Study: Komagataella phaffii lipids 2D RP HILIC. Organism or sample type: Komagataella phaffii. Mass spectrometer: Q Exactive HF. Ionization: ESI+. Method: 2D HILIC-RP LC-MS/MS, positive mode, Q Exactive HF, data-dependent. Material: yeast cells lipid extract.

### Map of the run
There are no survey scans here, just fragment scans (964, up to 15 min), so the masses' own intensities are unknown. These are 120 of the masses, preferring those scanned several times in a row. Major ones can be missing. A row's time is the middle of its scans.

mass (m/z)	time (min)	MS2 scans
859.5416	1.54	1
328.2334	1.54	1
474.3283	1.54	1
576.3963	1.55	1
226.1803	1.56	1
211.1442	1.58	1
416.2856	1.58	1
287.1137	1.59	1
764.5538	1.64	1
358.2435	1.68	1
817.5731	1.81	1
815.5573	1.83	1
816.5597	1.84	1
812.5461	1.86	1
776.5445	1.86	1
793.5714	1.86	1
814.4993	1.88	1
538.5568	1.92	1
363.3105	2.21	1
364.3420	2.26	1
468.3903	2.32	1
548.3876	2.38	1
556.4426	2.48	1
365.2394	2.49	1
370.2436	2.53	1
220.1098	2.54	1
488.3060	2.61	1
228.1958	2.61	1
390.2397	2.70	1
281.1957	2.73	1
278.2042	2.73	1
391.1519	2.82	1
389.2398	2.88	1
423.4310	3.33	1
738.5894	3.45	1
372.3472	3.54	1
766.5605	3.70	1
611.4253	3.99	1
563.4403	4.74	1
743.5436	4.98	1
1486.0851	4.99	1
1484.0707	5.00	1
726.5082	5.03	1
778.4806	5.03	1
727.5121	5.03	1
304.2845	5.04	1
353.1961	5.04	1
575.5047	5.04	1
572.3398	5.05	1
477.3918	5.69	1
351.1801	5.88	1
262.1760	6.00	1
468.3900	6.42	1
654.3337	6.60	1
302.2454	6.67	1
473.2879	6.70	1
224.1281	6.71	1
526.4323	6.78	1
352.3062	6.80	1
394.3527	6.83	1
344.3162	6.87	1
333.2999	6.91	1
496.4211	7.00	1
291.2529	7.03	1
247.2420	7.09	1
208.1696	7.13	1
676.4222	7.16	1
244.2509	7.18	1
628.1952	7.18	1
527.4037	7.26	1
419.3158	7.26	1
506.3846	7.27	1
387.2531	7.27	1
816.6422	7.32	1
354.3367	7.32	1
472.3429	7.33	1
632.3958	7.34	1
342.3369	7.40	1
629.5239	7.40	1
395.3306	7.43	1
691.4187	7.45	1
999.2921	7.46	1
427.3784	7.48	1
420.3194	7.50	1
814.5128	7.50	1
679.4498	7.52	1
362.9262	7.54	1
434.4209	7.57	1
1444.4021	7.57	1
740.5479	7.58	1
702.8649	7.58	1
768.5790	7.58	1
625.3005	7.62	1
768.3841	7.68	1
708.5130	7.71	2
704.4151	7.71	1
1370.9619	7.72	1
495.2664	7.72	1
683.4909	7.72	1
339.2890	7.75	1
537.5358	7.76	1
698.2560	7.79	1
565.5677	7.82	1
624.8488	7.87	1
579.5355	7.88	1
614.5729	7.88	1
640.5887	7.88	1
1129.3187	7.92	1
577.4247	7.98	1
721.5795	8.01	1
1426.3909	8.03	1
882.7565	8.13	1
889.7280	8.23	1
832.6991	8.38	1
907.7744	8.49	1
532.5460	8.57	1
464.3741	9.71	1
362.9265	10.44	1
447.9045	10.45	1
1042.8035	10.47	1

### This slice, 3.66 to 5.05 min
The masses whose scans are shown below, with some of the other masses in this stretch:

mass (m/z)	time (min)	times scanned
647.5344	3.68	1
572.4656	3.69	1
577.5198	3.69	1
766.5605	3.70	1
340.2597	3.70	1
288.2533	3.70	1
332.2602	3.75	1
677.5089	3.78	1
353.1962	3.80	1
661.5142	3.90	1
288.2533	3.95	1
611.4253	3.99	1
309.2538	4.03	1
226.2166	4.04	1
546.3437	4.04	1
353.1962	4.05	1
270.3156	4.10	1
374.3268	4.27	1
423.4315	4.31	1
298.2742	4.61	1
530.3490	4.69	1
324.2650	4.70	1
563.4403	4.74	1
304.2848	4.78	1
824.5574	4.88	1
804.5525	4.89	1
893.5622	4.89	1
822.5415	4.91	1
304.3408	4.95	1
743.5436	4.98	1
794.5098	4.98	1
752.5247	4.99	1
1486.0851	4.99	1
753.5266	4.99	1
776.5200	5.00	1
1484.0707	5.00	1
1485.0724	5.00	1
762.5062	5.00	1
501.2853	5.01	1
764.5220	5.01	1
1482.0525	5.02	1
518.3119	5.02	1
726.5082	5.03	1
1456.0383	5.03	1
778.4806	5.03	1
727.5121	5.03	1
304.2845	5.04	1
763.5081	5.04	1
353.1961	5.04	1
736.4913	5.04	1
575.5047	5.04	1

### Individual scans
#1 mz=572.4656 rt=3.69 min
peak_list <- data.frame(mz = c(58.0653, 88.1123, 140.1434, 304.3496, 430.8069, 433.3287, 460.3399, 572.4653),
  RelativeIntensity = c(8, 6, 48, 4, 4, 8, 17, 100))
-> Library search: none. No confident formula. Small ions: 140.1434 C9H18N+, 88.1123 C5H14N+, 58.0653 C3H8N+.

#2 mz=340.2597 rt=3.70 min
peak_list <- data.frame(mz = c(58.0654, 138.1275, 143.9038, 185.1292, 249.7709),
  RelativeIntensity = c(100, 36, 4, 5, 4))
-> Ion C18H34N3O3+, likely [M+H]+ of C18H33N3O3; structure open. Estimated probability 0.82.
Annotated peaks:
m/z 58.0654 C3H8N+
m/z 138.1275 C9H16N+
m/z 185.1292 C9H17N2O2+

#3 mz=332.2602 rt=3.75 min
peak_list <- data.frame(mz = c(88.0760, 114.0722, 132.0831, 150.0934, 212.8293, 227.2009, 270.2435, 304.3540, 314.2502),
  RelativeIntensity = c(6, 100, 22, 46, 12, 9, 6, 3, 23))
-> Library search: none. No confident formula. Precursor loses H2O to 314.2502. Small ions: 88.0760 C4H10NO+.

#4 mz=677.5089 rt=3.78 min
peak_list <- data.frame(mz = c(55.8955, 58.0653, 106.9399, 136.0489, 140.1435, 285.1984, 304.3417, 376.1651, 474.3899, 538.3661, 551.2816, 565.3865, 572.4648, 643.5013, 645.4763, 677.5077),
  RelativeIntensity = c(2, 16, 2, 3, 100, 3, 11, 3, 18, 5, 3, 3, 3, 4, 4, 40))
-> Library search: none. No confident formula. Small ions: 140.1435 C9H18N+, 58.0653 C3H8N+.

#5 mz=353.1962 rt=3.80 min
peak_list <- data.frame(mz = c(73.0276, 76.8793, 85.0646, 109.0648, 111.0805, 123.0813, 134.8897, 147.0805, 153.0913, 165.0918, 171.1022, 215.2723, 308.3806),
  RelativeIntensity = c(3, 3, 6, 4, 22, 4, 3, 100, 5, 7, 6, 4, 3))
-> Ion C19H29O6+, likely [M+H]+ of C19H28O6; structure open. Estimated probability 0.89.
Annotated peaks:
m/z 85.0646 C5H9O+
m/z 109.0648 C7H9O+
m/z 111.0805 C7H11O+
m/z 147.0805 C10H11O+
m/z 153.0913 C9H13O2+
m/z 165.0918 C10H13O2+
m/z 171.1022 C9H15O3+

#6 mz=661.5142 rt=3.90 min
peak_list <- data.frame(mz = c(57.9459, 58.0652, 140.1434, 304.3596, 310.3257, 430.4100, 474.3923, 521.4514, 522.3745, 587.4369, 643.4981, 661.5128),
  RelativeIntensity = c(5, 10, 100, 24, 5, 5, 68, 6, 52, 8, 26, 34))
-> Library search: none. No confident formula. Small ions: 140.1434 C9H18N+, 58.0652 C3H8N+.

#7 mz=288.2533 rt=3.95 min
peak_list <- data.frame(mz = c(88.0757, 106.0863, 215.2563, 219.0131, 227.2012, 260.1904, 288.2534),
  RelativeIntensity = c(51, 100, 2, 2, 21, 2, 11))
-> [M+H]+ of C16H33NO3: Lauryl diethanolamide, CCCCCCCCCCCC(=O)N(CCO)CCO, or an isomer much like it. Estimated probability 0.99. Likely class: Fatty Acyls.
Annotated peaks:
m/z 88.0757 C4H10NO+
m/z 106.0863 C4H12NO2+
m/z 227.2012 C14H27O2+ (loss of C2H7NO)
m/z 288.2534 precursor
Possible structures for C16H33NO3 [M+H]+ (probability):
Lauryl diethanolamide, CCCCCCCCCCCC(=O)N(CCO)CCO (16%)
other (84%)

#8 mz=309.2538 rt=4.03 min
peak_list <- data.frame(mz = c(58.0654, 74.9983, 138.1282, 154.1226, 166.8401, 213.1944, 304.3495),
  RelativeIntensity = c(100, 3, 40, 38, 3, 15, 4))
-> Best ion formula, uncertain: C18H33N2O2+. Estimated probability 0.53.
Annotated peaks:
m/z 58.0654 C3H8N+
m/z 138.1282 C9H16N+
m/z 154.1226 C9H16NO+

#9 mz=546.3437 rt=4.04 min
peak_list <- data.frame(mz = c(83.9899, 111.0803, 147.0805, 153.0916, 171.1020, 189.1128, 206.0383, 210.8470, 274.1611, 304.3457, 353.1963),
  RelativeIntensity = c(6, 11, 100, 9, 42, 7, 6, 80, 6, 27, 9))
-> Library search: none. No confident formula. Small ions: 171.1020 C9H15O3+, 153.0916 C9H13O2+.

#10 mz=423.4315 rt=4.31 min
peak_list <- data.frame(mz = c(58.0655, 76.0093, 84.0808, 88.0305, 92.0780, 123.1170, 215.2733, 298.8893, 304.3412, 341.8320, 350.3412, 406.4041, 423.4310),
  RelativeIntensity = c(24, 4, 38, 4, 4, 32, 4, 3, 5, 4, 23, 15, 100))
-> [M+H]+ of C27H54N2O; probably N-(2,2,6,6-tetramethylpiperidin-4-yl)octadecanamide, CCCCCCCCCCCCCCCCCC(=O)NC1CC(C)(C)NC(C)(C)C1 or a near isomer. Estimated probability 0.74. Likely class: Fatty Acyls.
Annotated peaks:
m/z 58.0655 C3H8N+
m/z 84.0808 C5H10N+
m/z 123.1170 C9H15+
m/z 350.3412 C23H44NO+ (loss of C4H11N)
m/z 406.4041 C27H52NO+ (loss of NH3)
m/z 423.4310 precursor

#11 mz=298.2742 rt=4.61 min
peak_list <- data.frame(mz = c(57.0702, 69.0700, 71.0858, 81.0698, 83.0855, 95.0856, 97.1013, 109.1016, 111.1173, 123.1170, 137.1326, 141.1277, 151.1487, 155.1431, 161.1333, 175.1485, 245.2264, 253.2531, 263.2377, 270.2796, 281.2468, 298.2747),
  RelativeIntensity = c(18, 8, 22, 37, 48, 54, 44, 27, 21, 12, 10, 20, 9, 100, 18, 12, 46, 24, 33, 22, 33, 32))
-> Ion formula C18H36NO2+; adduct and structure open. This scan alone may not settle the call. Estimated probability 0.92.
Annotated peaks:
m/z 57.0702 C4H9+
m/z 69.0700 C5H9+
m/z 71.0858 C5H11+
m/z 81.0698 C6H9+
m/z 83.0855 C6H11+
m/z 95.0856 C7H11+
m/z 97.1013 C7H13+
m/z 109.1016 C8H13+
m/z 111.1173 C8H15+
m/z 123.1170 C9H15+
m/z 137.1326 C10H17+
m/z 141.1277 C9H17O+
m/z 151.1487 C11H19+
m/z 155.1431 C10H19O+
m/z 161.1333 C12H17+
m/z 245.2264 C18H29+ (loss of 2 H2O + NH3)
m/z 253.2531 C17H33O+ (loss of CH3NO)
m/z 263.2377 C18H31O+ (loss of H2O + NH3)
m/z 270.2796 C17H36NO+ (loss of CO)
m/z 281.2468 C18H33O2+ (loss of NH3)
m/z 298.2747 precursor

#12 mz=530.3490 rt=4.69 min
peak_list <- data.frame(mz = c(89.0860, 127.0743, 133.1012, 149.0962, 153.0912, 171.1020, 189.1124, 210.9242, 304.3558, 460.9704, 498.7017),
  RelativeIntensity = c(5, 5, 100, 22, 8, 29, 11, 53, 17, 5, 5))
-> Ion C31H48NO6+, likely [M+NH4]+ of C31H44O6; structure open. Estimated probability 0.72.
Annotated peaks:
m/z 133.1012 C10H13+
m/z 149.0962 C10H13O+
m/z 153.0912 C9H13O2+
m/z 171.1020 C9H15O3+
m/z 189.1124 C9H17O4+

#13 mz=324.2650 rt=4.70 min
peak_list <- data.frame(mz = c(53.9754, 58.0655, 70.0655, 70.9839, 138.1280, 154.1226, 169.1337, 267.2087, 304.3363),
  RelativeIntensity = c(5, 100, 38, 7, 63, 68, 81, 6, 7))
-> Best ion formula, uncertain: C18H34N3O2+. Estimated probability 0.78.
Annotated peaks:
m/z 58.0655 C3H8N+
m/z 70.0655 C4H8N+
m/z 138.1280 C9H16N+
m/z 154.1226 C9H16NO+
m/z 169.1337 C9H17N2O+

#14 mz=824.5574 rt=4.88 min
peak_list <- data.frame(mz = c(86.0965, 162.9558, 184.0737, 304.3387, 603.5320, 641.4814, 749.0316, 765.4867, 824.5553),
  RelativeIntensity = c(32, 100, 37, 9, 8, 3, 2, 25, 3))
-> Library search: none. No confident formula. Precursor loses C3H9N to 765.4867. Small ions: 86.0965 C5H12N+.

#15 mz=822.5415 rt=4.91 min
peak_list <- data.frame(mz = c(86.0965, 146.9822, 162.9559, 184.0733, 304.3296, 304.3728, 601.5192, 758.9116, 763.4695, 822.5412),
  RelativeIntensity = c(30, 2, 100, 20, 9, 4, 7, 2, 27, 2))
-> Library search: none. No confident formula. Precursor loses C3H9N to 763.4695. Small ions: 86.0965 C5H12N+.

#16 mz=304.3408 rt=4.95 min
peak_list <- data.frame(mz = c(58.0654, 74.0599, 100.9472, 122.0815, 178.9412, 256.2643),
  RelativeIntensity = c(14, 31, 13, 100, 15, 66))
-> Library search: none. No confident formula. Small ions: 74.0599 C3H8NO+, 58.0654 C3H8N+.

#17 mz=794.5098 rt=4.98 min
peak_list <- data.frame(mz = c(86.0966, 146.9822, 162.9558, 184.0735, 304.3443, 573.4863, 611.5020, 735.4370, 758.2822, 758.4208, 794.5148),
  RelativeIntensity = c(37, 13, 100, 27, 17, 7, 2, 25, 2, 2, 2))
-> Likely the lipid PC 34:3 (C42H78NO8P, [M+K]+). Estimated probability 0.76.
Annotated peaks:
m/z 86.0966 C5H12N+
m/z 162.9558 C2H5KO4P+
m/z 573.4863 C37H65O4+
m/z 735.4370 C39H69KO8P+ (loss of C3H9N)
m/z 794.5148 precursor

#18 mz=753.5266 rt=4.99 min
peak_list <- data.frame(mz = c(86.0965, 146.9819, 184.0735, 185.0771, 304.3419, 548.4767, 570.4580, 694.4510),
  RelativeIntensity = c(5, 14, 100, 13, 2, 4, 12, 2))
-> Best ion formula, uncertain: C40H76NNaO8P+. Estimated probability 0.86. Likely class: Glycerophospholipids. The selected precursor is its M+1 isotope peak.

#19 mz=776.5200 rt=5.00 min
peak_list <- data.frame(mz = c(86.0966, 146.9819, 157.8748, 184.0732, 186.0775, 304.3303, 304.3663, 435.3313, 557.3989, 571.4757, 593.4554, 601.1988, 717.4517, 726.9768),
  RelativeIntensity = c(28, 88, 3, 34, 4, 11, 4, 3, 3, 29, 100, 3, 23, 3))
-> Tentatively the lipid PC 34:4 (C42H76NO8P, [M+Na]+). Estimated probability 0.51.
Annotated peaks:
m/z 86.0966 C5H12N+
m/z 146.9819 C2H5NaO4P+

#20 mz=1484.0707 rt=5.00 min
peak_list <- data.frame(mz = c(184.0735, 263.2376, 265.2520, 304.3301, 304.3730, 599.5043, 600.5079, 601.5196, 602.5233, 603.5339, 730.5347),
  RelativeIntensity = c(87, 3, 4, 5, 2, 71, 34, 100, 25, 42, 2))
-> Ion formula C82H153N2O16P2+; adduct and structure open. Another ion of the same compound would help confirm this. Some main peaks are unassigned, so the spectrum may be mixed.

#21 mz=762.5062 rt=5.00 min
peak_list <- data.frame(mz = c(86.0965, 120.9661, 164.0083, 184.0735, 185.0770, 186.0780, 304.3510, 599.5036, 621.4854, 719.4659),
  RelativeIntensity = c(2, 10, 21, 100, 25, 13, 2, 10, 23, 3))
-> Best ion formula, uncertain: C41H74NNaO8P+. Estimated probability 0.74. Likely class: Glycerophospholipids.
Annotated peaks:
m/z 164.0083 C2H8NNaO4P+
m/z 621.4854 C39H66NaO4+

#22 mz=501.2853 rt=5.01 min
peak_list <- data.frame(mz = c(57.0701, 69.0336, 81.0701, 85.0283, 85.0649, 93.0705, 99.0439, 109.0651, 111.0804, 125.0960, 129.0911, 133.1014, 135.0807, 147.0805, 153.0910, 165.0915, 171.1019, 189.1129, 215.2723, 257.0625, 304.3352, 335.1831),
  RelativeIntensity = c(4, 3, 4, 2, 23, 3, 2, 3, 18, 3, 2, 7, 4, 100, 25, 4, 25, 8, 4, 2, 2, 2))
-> Ion C29H41O7+, likely [M+H]+ of C29H40O7; structure open. Estimated probability 0.81.
Annotated peaks:
m/z 85.0649 C5H9O+
m/z 111.0804 C7H11O+
m/z 133.1014 C10H13+
m/z 147.0805 C10H11O+
m/z 153.0910 C9H13O2+
m/z 165.0915 C10H13O2+
m/z 171.1019 C9H15O3+
m/z 189.1129 C9H17O4+
Possible structures for C29H40O7 [M+H]+ (probability):
CCCc1ccc(C2OC(C(O)CO)C3OC(c4ccc(CCCO)cc4)OC(CCC)C3O2)cc1 (in silico) (9%)
CCCc1ccc(C2OC(C(O)CO)C3OC(c4ccc(CCOC)cc4)OC(CCC)C3O2)cc1 (3%)
other (88%)

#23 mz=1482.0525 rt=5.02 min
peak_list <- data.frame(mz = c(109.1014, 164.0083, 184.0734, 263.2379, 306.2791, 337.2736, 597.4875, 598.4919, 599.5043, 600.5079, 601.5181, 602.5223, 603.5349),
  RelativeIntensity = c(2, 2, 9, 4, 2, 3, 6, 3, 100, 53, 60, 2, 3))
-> Best ion formula, uncertain: C80H152N2NaO16P2+. Another ion of the same compound would help confirm this. Some main peaks are unassigned, so the spectrum may be mixed.

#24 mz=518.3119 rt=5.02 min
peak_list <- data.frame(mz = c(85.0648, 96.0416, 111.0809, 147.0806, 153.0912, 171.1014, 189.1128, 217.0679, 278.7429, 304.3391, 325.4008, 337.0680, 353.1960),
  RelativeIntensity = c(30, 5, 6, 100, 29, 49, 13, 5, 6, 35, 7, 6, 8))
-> Appears at about the same time as scan 22, and the two masses fit one molecule, C29H40O7, as [M+H]+ there and [M+NH4]+ here. The ion is then C29H44NO7+.
Annotated peaks:
m/z 85.0648 C5H9O+
m/z 111.0809 C7H11O+
m/z 147.0806 C10H11O+
m/z 153.0912 C9H13O2+
m/z 171.1014 C9H15O3+
m/z 189.1128 C9H17O4+
m/z 353.1960 C19H29O6+

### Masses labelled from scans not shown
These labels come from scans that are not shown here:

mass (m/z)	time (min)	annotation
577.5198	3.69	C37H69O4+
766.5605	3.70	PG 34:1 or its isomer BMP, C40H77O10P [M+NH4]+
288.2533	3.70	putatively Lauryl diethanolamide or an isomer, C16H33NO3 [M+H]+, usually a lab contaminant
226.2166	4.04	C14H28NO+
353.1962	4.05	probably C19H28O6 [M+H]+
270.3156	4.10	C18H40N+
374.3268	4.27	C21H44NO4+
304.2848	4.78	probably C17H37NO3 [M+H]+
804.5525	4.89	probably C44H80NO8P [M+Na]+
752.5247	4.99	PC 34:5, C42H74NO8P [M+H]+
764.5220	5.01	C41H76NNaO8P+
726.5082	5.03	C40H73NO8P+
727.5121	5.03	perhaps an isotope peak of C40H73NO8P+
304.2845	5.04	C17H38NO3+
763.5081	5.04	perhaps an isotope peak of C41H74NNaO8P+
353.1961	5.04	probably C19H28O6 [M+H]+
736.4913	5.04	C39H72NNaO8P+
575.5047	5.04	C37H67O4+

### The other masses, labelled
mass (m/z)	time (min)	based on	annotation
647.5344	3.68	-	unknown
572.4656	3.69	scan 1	unknown
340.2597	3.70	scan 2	probably C18H33N3O3 [M+H]+
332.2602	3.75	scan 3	unknown
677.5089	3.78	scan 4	unknown
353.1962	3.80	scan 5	probably C19H28O6 [M+H]+
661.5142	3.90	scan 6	unknown
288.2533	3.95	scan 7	Lauryl diethanolamide or an isomer, C16H33NO3 [M+H]+, usually a lab contaminant
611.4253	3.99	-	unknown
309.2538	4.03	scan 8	tentatively C18H33N2O2+
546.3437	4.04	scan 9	unknown
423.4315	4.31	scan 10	likely N-(2,2,6,6-tetramethylpiperidin-4-yl)octadecanamide or an isomer, C27H54N2O [M+H]+, usually a lab contaminant
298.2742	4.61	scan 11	probably C18H36NO2+
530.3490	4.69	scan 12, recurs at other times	probably C31H44O6 [M+NH4]+ (perhaps background, or a peak's tail)
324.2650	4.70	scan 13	tentatively C18H34N3O2+
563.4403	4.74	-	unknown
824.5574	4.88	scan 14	unknown
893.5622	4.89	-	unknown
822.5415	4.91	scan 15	unknown
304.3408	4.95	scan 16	unknown
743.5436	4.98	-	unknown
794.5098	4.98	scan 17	likely PC 34:3, C42H78NO8P [M+K]+
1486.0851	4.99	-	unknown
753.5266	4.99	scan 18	perhaps an isotope peak of C40H76NNaO8P+
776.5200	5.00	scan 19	tentatively PC 34:4, C42H76NO8P [M+Na]+
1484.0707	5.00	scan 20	probably C82H153N2O16P2+ (the spectrum may be mixed)
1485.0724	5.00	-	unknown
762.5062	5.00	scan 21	tentatively C41H74NNaO8P+
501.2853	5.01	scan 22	probably C29H40O7 [M+H]+
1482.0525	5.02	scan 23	tentatively C80H152N2NaO16P2+ (the spectrum may be mixed)
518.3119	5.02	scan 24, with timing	probably [M+NH4]+ of the molecule that gives 501.2853 (C29H40O7)
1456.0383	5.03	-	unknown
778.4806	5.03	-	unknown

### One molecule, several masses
- At 5.01 min, 2 masses probably come from one molecule, C29H40O7: 501.2853 [M+H]+ and 518.3119 [M+NH4]+.